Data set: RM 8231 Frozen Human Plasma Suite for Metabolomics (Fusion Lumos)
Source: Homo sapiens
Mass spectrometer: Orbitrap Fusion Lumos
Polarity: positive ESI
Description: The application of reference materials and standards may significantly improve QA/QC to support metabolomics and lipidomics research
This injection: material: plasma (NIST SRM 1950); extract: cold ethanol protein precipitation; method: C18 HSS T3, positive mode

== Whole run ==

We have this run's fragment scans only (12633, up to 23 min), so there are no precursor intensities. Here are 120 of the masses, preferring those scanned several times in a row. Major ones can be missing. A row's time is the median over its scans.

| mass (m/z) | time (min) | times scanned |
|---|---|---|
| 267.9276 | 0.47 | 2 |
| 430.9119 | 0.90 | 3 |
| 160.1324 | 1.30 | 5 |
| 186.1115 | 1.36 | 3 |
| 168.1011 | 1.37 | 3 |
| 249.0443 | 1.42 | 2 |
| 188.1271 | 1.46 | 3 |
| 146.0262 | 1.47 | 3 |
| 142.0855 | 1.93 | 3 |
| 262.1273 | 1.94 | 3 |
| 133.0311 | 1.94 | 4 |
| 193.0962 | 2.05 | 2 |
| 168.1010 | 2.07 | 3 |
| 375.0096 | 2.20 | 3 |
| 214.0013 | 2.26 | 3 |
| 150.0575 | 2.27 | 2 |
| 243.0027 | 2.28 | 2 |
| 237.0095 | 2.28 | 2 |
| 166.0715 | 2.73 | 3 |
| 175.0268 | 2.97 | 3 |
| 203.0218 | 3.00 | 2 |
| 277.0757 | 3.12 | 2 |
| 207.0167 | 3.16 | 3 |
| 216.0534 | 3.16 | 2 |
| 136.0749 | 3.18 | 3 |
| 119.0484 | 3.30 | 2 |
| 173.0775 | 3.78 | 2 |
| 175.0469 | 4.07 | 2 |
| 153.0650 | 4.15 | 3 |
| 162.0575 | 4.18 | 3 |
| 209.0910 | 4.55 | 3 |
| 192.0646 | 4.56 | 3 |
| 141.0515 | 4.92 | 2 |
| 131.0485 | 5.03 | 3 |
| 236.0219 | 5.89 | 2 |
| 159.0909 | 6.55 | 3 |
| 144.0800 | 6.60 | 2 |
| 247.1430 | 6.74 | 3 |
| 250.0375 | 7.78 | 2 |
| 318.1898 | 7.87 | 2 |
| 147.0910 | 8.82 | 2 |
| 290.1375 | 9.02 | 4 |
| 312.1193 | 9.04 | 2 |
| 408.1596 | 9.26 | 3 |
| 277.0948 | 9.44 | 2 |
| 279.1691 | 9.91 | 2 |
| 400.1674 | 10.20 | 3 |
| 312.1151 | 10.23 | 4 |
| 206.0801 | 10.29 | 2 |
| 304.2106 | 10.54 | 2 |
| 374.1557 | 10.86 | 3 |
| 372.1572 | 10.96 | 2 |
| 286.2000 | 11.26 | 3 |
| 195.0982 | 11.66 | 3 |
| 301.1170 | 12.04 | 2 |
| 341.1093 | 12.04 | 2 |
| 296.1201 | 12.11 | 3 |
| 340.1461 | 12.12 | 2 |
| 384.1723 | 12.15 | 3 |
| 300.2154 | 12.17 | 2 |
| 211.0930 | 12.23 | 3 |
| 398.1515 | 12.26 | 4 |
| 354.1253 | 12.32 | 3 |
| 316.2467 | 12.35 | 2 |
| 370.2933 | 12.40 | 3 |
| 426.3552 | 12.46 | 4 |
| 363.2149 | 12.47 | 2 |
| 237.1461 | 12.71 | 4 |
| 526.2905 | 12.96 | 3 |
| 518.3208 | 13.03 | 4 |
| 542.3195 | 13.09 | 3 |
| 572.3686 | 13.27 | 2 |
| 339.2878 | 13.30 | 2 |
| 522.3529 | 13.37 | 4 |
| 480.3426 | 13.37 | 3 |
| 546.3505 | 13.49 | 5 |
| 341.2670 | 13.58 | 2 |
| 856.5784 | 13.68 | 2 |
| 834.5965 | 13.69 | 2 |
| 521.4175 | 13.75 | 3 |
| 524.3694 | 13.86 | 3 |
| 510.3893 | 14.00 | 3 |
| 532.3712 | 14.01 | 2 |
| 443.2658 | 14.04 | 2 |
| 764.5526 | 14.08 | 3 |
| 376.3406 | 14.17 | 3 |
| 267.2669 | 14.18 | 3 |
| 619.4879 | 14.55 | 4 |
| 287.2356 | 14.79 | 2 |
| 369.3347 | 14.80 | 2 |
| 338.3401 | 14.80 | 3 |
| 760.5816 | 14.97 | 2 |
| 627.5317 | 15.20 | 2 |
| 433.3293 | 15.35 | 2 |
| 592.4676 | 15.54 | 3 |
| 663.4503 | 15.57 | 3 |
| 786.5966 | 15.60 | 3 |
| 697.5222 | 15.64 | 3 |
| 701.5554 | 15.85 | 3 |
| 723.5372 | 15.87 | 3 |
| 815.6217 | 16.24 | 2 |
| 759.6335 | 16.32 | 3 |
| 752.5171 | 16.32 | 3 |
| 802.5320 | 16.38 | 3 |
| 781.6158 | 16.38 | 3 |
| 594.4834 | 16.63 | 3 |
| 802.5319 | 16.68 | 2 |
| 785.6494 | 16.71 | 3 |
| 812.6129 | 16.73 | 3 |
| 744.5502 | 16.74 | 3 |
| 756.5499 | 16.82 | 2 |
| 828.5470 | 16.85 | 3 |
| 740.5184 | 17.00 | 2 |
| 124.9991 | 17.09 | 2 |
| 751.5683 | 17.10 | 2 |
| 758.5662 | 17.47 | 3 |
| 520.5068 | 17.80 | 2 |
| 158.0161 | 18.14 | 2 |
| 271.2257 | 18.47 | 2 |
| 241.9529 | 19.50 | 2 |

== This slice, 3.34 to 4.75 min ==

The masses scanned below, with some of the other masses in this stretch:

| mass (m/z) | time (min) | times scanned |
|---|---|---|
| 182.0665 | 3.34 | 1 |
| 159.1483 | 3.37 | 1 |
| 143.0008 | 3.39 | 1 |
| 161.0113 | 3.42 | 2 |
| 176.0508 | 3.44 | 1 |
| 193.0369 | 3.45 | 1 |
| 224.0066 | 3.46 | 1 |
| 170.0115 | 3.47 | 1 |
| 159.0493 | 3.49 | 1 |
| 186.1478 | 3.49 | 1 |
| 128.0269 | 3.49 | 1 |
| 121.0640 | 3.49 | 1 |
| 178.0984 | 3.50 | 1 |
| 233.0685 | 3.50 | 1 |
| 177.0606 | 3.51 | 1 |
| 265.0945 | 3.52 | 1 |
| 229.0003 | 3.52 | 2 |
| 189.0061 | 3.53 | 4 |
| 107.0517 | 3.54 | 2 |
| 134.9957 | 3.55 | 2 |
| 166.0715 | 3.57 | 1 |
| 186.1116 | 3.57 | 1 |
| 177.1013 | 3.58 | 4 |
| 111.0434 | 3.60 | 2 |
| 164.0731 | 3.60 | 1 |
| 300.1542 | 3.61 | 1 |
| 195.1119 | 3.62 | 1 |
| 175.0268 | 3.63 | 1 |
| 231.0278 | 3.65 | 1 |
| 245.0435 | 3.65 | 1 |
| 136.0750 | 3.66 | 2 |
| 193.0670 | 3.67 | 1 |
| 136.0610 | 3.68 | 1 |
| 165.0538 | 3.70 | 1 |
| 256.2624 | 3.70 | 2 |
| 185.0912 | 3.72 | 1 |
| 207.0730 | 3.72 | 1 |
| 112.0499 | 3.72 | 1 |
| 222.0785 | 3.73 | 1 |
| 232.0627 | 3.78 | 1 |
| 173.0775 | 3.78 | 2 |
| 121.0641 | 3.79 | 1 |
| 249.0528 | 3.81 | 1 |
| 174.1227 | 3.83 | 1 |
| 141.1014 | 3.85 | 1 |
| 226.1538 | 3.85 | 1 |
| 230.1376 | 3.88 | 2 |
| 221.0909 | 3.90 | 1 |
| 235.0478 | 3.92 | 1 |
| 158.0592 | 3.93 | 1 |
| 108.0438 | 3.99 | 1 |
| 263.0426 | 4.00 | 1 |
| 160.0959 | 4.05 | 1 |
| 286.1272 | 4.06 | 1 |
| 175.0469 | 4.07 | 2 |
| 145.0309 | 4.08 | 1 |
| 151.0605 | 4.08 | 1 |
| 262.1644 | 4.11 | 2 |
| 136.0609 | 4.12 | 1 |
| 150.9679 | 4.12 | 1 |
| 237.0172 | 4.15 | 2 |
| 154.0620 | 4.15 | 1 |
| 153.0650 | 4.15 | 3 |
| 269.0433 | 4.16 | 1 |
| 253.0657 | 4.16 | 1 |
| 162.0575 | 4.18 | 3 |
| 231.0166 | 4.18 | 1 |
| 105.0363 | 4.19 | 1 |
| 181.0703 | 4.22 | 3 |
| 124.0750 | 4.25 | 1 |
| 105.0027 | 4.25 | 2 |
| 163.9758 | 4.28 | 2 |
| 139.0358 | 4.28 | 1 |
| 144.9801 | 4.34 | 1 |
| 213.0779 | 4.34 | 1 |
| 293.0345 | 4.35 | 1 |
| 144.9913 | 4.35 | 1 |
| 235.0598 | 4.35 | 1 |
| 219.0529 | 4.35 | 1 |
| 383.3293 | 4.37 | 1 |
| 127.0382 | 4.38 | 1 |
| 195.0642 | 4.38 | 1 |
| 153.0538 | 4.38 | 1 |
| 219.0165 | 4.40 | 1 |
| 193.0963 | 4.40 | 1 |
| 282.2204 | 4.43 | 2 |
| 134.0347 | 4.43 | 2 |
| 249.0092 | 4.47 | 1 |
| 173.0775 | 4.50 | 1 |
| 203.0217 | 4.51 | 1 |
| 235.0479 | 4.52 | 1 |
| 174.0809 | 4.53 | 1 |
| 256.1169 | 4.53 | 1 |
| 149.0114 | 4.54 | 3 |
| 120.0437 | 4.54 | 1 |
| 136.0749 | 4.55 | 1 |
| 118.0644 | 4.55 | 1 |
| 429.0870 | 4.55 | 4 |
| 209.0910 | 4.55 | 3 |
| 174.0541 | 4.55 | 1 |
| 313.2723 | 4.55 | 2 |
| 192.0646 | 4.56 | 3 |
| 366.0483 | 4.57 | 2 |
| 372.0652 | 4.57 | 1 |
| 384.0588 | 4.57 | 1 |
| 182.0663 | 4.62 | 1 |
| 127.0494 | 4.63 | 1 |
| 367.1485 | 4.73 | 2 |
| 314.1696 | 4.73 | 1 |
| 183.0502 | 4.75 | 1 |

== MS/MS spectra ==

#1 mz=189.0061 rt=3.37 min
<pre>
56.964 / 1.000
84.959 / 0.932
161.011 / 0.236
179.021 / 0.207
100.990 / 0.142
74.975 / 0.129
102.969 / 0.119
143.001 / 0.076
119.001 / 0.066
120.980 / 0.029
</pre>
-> Reads as calcium adduct ion (CaC5H9O5+).

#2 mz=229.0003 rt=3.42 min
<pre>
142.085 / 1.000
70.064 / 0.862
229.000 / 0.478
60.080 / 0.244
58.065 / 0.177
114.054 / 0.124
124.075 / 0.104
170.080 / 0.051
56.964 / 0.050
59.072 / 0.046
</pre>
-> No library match. No formula scored well.

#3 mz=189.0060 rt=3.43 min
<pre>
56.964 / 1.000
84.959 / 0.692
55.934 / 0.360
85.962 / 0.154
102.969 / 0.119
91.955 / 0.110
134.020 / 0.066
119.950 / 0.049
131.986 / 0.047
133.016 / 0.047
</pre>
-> Reads as inorganic or metal-containing ion.

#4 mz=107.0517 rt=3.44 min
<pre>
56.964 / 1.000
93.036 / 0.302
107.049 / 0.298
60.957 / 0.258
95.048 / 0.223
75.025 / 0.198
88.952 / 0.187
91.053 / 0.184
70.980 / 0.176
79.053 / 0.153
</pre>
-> Tentative composition C4H11OS+. The call may need more than this one scan. Much of the strong signal is not assigned to this ion.

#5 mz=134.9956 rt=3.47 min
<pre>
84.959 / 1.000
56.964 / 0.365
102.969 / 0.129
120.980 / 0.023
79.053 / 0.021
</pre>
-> Reads as calcium adduct ion (CaC2H7O4+).

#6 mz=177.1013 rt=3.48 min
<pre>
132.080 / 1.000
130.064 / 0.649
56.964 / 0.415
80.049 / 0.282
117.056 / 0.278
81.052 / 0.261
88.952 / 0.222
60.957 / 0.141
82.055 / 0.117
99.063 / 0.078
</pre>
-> Composition C10H13N2O+; not identified further.
Chance of each structure for C10H12N2O [M+H]+: N-Formylnornicotine, O=CN1CCCC1c1cccnc1: 0.11; other: 0.89
Peak assignments: 80.049: C5H6N+; 117.056: C8H7N+•; 130.064: C9H8N+; 132.080: C9H10N+

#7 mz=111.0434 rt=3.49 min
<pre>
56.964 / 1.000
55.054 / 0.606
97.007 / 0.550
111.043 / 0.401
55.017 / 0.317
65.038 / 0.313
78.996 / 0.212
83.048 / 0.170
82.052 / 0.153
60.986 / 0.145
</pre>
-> Likely formula C6H6O2 ([M+H]+, ion C6H7O2+).

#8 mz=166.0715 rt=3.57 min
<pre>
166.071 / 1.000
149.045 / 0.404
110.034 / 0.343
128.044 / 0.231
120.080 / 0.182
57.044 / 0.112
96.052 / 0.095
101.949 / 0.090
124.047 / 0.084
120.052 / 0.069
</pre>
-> Likely formula C6H7N5O ([M+H]+, ion C6H8N5O+).
Chance of each structure for C6H7N5O [M+H]+: 2-(methylamino)-1,7-dihydropurin-6-one, CNc1nc2nc[nH]c2c(=O)[nH]1: 0.10; 1-Methylguanine, Cn1c(N)nc2nc[nH]c2c1=O: 0.03; other: 0.87
Peak assignments: 57.044: C2H5N2+; 110.034: C4H4N3O+; 149.045: C6H5N4O+; 166.071: C6H8N5O+ precursor

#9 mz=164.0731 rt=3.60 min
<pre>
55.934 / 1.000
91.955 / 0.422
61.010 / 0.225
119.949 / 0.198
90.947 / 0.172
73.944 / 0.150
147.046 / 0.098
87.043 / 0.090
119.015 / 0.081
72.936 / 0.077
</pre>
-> Tentative composition C6H14NO2S+. Much of the strong signal is not assigned to this ion.

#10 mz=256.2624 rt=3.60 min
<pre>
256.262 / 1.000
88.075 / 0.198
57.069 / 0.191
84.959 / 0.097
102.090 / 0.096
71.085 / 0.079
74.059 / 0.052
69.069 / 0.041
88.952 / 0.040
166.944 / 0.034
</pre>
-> [M+H]+ of C16H33NO; probably Palmitamide, CCCCCCCCCCCCCCCC(N)=O or a near isomer. Likely class: Fatty Acyls.
Chance of each structure for C16H33NO [M+H]+: Palmitamide, CCCCCCCCCCCCCCCC(N)=O: 0.44; other: 0.56
Peak assignments: 57.069: C4H9+; 69.069: C5H9+; 71.085: C5H11+; 74.059: C3H8NO+; 88.075: C4H10NO+; 102.090: C5H12NO+; 256.262: C16H34NO+ precursor

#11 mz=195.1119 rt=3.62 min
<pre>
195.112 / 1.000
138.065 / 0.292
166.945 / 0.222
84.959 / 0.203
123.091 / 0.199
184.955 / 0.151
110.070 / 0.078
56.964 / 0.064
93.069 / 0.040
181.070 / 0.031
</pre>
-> Composition C10H15N2O2+; not identified further. Another ion of the same compound would help confirm this.

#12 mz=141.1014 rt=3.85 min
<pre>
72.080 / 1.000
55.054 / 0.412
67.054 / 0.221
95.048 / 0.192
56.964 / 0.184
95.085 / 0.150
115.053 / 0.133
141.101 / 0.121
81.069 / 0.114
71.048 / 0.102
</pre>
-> Composition C7H13N2O+; not identified further.
Peak assignments: 55.054: C4H7+; 67.054: C5H7+; 71.048: C4H7O+; 72.080: C4H10N+; 81.069: C6H9+; 95.048: C6H7O+; 141.101: C7H13N2O+ precursor

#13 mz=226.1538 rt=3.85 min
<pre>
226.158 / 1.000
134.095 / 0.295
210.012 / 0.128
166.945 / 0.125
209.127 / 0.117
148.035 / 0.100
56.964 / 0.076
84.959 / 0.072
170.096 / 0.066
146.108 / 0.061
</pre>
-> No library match. No formula scored well. Losses from the precursor: NH3 to 209.127. By mass alone: 134.095 C9H12N+.

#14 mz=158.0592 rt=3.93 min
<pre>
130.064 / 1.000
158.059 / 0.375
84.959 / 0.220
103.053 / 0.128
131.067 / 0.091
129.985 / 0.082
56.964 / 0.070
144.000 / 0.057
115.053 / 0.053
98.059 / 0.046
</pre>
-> Composition C10H8NO+; not identified further. May be an in-source fragment.
Peak assignments: 103.053: C8H7+; 115.053: C9H7+; 130.064: C9H8N+; 158.059: C10H8NO+ precursor

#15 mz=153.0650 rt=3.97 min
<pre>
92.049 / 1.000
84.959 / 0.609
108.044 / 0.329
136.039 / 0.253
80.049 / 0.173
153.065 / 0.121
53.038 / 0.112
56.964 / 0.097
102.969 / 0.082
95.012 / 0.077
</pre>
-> Likely formula C7H8N2O2 ([M+H]+, ion C7H9N2O2+).
Chance of each structure for C7H8N2O2 [M+H]+: N1-Methyl-4-pyridone-3-carboxamide, Cn1ccc(=O)c(C(N)=O)c1: 0.35; 6-methyl-4-oxo-1H-pyridine-3-carboxamide, Cc1cc(=O)c(C(N)=O)c[nH]1: 0.09; N1-Methyl-2-pyridone-5-carboxamide, Cn1cc(C(N)=O)ccc1=O: 0.03; other: 0.53
Peak assignments: 53.038: C4H5+; 80.049: C5H6N+; 92.049: C6H6N+; 95.012: C5H3O2+; 108.044: C6H6NO+; 136.039: C7H6NO2+; 153.065: C7H9N2O2+ precursor

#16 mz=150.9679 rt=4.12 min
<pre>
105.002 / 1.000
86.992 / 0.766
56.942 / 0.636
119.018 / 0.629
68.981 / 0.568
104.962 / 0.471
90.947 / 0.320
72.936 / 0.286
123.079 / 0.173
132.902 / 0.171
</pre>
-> Reads as iron adduct ion (FeC2H7O4+). This scan alone may not settle the call.

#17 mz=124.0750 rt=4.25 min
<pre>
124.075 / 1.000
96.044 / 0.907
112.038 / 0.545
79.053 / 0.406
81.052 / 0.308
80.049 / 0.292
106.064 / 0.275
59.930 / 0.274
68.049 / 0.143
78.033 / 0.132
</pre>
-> Composition C7H10NO+; not identified further.
Peak assignments: 68.049: C4H6N+; 78.033: C5H4N+; 79.053: C6H7+; 80.049: C5H6N+; 96.044: C5H6NO+; 106.064: C7H8N+; 124.075: C7H10NO+ precursor

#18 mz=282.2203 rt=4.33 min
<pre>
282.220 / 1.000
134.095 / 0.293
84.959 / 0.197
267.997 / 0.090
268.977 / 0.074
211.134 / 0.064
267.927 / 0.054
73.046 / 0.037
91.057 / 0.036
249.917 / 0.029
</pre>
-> Composition C20H28N+; not identified further.

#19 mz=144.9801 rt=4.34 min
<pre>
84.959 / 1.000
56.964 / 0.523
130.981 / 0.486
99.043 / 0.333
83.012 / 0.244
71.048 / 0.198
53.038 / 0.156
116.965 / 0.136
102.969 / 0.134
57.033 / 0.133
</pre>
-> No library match. No formula scored well. Losses from the precursor: C2H2O to 102.969, C2H4O2 to 84.959. By mass alone: 83.012 C4H3O2+.

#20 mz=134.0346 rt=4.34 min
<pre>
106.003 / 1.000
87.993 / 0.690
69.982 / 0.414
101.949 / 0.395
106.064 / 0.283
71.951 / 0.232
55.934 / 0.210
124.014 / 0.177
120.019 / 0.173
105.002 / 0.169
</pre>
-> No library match. No formula scored well. Losses from the precursor: C2H4 to 106.003, C2H6O to 87.993.

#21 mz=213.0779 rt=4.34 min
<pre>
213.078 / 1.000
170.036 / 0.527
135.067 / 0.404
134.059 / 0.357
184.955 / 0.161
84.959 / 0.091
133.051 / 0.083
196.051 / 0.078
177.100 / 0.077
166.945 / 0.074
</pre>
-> Composition C10H14ClN2O+; not identified further. Likely class: Diazinanes. May be an in-source fragment.
Peak assignments: 133.051: C5H10ClN2+; 134.059: C8H8NO+; 170.036: C8H9ClNO+; 177.100: C10H13N2O+; 196.051: C10H11ClNO+; 213.078: C10H14ClN2O+ precursor

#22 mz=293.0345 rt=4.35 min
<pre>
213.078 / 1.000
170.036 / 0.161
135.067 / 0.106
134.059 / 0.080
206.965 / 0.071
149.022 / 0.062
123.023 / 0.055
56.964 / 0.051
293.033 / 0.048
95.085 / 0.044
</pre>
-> Likely formula C10H13ClN2O4S ([M+H]+, ion C10H14ClN2O4S+). Likely class: Diazinanes.
Chance of each structure for C10H13ClN2O4S [M+H]+: O=S(=O)(O)Oc1ccc(N2CCNCC2)cc1Cl (in silico): 0.09; O=S(=O)(O)Oc1cc(N2CCNCC2)ccc1Cl (in silico): 0.03; other: 0.88
Peak assignments: 95.085: C7H11+; 134.059: C8H8NO+; 149.022: C8H5O3+; 170.036: C8H9ClNO+; 213.078: C10H14ClN2O+; 293.033: C10H14ClN2O4S+ precursor

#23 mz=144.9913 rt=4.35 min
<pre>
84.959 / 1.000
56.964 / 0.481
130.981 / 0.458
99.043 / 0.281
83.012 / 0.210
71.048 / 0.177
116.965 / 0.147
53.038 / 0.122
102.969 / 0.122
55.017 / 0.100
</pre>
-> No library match. No formula scored well. By mass alone: 83.012 C4H3O2+.

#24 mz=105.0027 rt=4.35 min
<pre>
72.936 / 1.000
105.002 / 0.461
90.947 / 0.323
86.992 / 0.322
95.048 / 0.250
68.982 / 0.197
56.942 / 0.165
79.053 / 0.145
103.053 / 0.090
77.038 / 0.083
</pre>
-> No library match. No formula scored well. Losses from the precursor: H2O to 86.992, 2 H2O to 68.982.

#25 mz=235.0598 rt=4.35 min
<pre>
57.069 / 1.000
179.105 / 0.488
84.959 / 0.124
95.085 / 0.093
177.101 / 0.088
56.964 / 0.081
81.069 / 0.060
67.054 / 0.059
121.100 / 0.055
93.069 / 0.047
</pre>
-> [M+Na]+ of C10H13ClN2O; best candidate, uncertain: 2-chloro-4-piperazin-1-ylphenol, Oc1ccc(N2CCNCC2)cc1Cl. Another ion of the same compound would help confirm this.
Peak assignments: 57.069: C4H9+; 67.054: C5H7+; 81.069: C6H9+; 93.069: C7H9+; 95.085: C7H11+; 121.100: C9H13+; 177.101: C10H13N2O+

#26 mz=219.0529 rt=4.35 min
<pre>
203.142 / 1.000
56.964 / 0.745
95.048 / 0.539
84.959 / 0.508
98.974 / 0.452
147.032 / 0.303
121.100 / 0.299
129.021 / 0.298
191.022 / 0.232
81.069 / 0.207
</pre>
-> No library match. No formula scored well. Losses from the precursor: C2H4 to 191.022. By mass alone: 95.048 C6H7O+, 81.069 C6H9+.

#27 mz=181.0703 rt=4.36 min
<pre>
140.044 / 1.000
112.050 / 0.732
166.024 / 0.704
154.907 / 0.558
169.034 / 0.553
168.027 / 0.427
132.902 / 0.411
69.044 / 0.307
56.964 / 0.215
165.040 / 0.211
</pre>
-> Tentative composition C6H13O6+. The call may need more than this one scan. Much of the strong signal is not assigned to this ion.

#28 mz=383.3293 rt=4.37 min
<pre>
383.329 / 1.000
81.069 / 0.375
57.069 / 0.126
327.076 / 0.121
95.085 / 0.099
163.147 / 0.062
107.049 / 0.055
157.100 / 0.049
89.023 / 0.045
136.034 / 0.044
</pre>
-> Likely formula C27H42O ([M+H]+, ion C27H43O+). Likely class: Steroids and steroid derivatives.
Chance of each structure for C27H42O [M+H]+: 3,5-cholestadien-7-one, CC(C)CCCC(C)C1CCC2C3C(=O)C=C4C=CCCC4(C)C3CCC12C: 0.16; CC(C)CCCC(C)C1CCC2C3=CC(=O)C45CC4CCC5(C)C3CCC21C: 0.08; CC(C)CCCC(C)C1CCC2C3=CC=C4CC(=O)CCC4(C)C3CCC21C: 0.07; CC(C)CCCC(C)C1CCC2C3=CC(=O)C4CC=CCC4(C)C3CCC21C: 0.05; CC(C)CCCC(C)C1CCC2C3C(C=O)=C4C=CCCC4(C)C3CCC12C: 0.04; other: 0.60
Peak assignments: 57.069: C4H9+; 81.069: C6H9+; 95.085: C7H11+; 107.049: C7H7O+; 157.100: C12H13+; 163.147: C12H19+; 383.329: C27H43O+ precursor

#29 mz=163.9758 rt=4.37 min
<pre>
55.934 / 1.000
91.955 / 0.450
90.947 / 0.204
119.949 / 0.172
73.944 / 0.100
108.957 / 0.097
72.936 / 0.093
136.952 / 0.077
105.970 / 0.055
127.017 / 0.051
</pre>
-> Reads as inorganic or metal-containing ion.

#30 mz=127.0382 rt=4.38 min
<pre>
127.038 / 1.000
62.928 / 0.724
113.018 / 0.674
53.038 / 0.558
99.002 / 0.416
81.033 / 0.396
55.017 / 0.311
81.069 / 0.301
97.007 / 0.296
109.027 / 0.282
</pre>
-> Tentative composition C6H7O3+.

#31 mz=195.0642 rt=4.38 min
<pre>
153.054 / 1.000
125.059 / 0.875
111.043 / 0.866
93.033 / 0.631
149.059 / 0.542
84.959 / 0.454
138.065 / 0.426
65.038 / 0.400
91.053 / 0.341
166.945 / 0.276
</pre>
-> Composition C10H11O4+; not identified further.
Peak assignments: 65.038: C5H5+; 91.053: C7H7+; 93.033: C6H5O+; 111.043: C6H7O2+; 125.059: C7H9O2+; 149.059: C9H9O2+; 153.054: C8H9O3+

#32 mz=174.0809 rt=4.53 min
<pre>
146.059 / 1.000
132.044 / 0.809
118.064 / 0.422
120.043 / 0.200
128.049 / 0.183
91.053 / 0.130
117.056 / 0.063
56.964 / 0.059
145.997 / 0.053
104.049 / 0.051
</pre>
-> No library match. No formula scored well.

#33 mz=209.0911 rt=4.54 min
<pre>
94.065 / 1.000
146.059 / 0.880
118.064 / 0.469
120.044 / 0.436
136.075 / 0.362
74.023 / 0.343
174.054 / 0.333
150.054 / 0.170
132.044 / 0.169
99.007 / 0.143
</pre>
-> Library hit: Kynurenine; C10H12N2O3; [M+H]+; Nc1ccccc1C(=O)CC(N)C(=O)O.
Peak assignments: 74.023: C2H4NO2+; 94.065: C6H8N+ (*c1ccccc1N); 99.007: C4H3O3+; 118.064: C8H8N+; 120.044: C7H6NO+ (*C(=O)c1ccccc1N); 132.044: C8H6NO+; 136.075: C8H10NO+ (*CC(=O)c1ccccc1N); 146.059: C9H8NO+; 150.054: C8H8NO2+; 174.054: C10H8NO2+

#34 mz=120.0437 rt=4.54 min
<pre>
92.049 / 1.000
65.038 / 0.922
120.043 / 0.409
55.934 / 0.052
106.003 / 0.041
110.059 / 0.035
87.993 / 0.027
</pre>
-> Composition C7H6NO+; not identified further. May be an in-source fragment.
Peak assignments: 65.038: C5H5+; 92.049: C6H6N+; 120.043: C7H6NO+ precursor

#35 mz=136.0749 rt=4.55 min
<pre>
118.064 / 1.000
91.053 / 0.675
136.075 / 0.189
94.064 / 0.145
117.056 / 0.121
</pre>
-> Composition C8H10NO+; not identified further. Likely class: Organooxygen compounds. May be an in-source fragment.
Peak assignments: 91.053: C7H7+; 94.064: C6H8N+; 117.056: C8H7N+•; 118.064: C8H8N+; 136.075: C8H10NO+ precursor

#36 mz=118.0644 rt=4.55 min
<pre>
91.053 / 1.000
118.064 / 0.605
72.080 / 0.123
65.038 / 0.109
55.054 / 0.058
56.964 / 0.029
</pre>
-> Composition C8H8N+; not identified further.
Peak assignments: 65.038: C5H5+; 91.053: C7H7+; 118.064: C8H8N+ precursor

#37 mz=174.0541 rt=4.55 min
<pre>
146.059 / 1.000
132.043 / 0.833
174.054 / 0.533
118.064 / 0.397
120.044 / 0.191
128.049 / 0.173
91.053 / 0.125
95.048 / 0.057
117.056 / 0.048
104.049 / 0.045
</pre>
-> Composition C10H8NO2+; not identified further. May be an in-source fragment.
Peak assignments: 91.053: C7H7+; 104.049: C7H6N+; 118.064: C8H8N+; 120.044: C7H6NO+; 128.049: C9H6N+; 132.043: C8H6NO+; 146.059: C9H8NO+; 174.054: C10H8NO2+ precursor

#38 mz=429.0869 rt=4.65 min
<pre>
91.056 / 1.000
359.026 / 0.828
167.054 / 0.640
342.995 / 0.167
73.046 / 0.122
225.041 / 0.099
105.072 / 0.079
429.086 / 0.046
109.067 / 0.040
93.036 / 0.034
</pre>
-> Reads as siloxane background ion.

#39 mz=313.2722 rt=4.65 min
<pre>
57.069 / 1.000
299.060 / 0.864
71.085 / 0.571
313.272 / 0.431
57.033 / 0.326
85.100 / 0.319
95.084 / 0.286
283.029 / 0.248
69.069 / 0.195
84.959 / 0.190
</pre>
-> A weak lead: MG 16:0, C19H38O4, [M+H-H2O]+.
Peak assignments: 57.033: C3H5O+; 57.069: C4H9+; 69.069: C5H9+; 71.085: C5H11+; 85.100: C6H13+; 95.084: C7H11+; 313.272: C19H37O3+ precursor

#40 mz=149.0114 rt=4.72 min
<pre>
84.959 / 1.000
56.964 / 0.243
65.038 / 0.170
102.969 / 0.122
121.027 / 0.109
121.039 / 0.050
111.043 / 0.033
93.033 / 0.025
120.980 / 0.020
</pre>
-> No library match. No formula scored well. Losses from the precursor: C2H6O to 102.969.

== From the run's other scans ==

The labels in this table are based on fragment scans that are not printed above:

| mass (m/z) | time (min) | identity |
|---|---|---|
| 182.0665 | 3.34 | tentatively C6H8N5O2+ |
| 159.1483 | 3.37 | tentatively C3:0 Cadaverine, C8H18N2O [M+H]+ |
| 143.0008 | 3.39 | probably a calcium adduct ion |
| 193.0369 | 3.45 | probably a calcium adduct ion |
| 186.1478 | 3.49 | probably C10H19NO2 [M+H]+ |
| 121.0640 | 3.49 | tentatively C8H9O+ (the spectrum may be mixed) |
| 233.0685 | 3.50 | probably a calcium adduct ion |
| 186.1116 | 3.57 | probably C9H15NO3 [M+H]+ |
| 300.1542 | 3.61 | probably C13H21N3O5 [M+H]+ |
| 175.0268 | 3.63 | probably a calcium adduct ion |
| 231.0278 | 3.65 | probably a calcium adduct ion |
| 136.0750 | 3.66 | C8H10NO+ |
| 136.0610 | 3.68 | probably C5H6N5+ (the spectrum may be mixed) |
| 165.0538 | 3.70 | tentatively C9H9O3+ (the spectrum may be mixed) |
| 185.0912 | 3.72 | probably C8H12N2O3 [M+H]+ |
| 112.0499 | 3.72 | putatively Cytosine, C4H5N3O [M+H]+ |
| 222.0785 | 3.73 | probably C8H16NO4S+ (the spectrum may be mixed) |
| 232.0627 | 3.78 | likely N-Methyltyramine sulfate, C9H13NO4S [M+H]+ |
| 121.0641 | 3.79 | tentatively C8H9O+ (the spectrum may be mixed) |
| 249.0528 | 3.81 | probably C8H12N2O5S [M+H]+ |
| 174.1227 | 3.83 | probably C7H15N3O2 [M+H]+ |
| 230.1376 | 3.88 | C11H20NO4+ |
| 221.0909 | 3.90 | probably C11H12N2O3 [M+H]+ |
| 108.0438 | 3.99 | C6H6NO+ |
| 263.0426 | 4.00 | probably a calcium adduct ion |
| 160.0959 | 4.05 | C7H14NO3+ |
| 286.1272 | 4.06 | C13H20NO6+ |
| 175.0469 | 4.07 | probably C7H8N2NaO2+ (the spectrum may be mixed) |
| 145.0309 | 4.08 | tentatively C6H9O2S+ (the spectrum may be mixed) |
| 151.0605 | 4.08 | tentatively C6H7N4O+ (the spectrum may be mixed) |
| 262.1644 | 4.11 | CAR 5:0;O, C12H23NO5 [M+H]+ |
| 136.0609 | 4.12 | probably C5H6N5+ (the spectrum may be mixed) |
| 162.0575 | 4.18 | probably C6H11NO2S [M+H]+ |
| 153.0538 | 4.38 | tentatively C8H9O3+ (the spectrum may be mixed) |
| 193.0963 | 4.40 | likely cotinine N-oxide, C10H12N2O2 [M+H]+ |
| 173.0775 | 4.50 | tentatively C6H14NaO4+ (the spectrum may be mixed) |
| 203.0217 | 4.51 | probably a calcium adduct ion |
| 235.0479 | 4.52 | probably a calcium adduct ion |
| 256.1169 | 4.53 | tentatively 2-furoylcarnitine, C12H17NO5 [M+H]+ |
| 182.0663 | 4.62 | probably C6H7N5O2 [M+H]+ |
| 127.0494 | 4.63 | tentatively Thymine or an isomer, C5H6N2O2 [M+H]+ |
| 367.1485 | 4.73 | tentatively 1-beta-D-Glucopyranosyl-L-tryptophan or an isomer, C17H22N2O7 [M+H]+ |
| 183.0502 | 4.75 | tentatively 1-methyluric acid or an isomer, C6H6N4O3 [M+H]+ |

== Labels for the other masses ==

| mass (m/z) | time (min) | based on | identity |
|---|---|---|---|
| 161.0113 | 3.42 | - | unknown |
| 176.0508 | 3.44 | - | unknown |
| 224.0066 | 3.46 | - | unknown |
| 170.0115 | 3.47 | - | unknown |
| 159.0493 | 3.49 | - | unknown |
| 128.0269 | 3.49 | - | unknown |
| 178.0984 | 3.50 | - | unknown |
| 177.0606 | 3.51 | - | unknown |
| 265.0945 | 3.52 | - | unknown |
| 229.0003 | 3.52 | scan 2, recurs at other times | unknown (perhaps background, or a peak's tail) |
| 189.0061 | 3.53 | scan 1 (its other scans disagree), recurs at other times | probably a calcium adduct ion (perhaps background, or a peak's tail) |
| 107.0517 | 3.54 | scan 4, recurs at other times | tentatively C4H11OS+ (the spectrum may be mixed) (perhaps background, or a peak's tail) |
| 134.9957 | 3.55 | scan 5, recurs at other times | probably a calcium adduct ion (perhaps background, or a peak's tail) |
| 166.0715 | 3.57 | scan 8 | probably C6H7N5O [M+H]+ |
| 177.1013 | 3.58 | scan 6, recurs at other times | C10H13N2O+ (perhaps background, or a peak's tail) |
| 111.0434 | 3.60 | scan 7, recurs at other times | probably C6H6O2 [M+H]+ (perhaps background, or a peak's tail) |
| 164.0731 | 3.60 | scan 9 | tentatively C6H14NO2S+ (the spectrum may be mixed) |
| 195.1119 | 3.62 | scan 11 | probably C10H15N2O2+ |
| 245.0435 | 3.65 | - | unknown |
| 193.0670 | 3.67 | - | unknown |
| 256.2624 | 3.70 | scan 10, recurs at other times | likely Palmitamide or an isomer, C16H33NO [M+H]+, usually a lab contaminant (perhaps background, or a peak's tail) |
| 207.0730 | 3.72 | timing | probably [M+Na]+ of the molecule that gives 185.0912 (C8H12N2O3) |
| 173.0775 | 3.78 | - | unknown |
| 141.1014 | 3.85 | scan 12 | C7H13N2O+ |
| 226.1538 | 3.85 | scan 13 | unknown |
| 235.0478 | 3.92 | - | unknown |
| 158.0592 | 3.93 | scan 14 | C10H8NO+ |
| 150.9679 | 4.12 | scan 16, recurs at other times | probably an iron adduct ion (perhaps background, or a peak's tail) |
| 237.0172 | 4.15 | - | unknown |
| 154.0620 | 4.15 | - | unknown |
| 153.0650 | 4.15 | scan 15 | probably C7H8N2O2 [M+H]+ |
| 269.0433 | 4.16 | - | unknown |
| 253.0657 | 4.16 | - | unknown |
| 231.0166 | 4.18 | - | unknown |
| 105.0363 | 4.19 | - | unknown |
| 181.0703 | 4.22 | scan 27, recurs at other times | tentatively C6H13O6+ (the spectrum may be mixed) (perhaps background, or a peak's tail) |
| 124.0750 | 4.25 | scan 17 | C7H10NO+ |
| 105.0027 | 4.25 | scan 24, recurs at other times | unknown (perhaps background, or a peak's tail) |
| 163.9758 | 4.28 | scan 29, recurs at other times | probably an inorganic or metal-containing ion (perhaps background, or a peak's tail) |
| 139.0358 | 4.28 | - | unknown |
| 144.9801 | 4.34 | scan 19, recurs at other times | unknown (perhaps background, or a peak's tail) |
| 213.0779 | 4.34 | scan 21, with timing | probably [M+H]+ of the molecule that gives 235.0598 (tentatively 2-chloro-4-piperazin-1-ylphenol) |
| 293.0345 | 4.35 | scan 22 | probably C10H13ClN2O4S [M+H]+ |
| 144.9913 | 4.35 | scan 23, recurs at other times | unknown (perhaps background, or a peak's tail) |
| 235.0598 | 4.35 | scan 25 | tentatively 2-chloro-4-piperazin-1-ylphenol, C10H13ClN2O [M+Na]+ |
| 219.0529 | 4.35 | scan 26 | unknown |
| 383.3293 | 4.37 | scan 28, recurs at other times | probably C27H42O [M+H]+ (perhaps background, or a peak's tail) |
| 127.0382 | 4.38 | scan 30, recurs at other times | tentatively C6H7O3+ (perhaps background, or a peak's tail) |
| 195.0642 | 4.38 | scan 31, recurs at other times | C10H11O4+ (perhaps background, or a peak's tail) |
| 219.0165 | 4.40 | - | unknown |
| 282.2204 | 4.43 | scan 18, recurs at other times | probably C20H28N+ (perhaps background, or a peak's tail) |
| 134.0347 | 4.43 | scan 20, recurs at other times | unknown (perhaps background, or a peak's tail) |
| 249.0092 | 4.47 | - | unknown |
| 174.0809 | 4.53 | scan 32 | unknown |
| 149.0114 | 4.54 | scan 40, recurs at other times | unknown (perhaps background, or a peak's tail) |
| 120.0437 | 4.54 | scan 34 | C7H6NO+ |
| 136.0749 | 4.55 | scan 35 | C8H10NO+ |
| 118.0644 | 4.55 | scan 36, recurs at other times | C8H8N+ (perhaps background, or a peak's tail) |
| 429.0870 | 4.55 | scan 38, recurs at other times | probably a siloxane background ion (perhaps background, or a peak's tail) |
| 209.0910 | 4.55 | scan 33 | putatively Kynurenine, C10H12N2O3 [M+H]+ |
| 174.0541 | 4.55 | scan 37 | C10H8NO2+ |
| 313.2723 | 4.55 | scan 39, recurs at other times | tentatively MG 16:0, C19H38O4 [M+H-H2O]+ (perhaps background, or a peak's tail) |
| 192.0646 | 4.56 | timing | probably [M+H-NH3]+ of the molecule that gives 209.0910 (putatively Kynurenine) |
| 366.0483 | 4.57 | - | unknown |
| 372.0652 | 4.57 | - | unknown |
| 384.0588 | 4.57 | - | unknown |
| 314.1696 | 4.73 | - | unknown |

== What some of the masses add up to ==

- At 3.72 min, 2 masses probably come from one molecule, C8H12N2O3: 185.0912 [M+H]+ and 207.0730 [M+Na]+.
- At 4.35 min, 2 masses probably come from one molecule, tentatively 2-chloro-4-piperazin-1-ylphenol (C10H13ClN2O): 235.0598 [M+Na]+ and 213.0779 [M+H]+.
- At 4.55 min, 2 masses probably come from one molecule, putatively Kynurenine (C10H12N2O3): 209.0910 [M+H]+ and 192.0646 [M+H-NH3]+.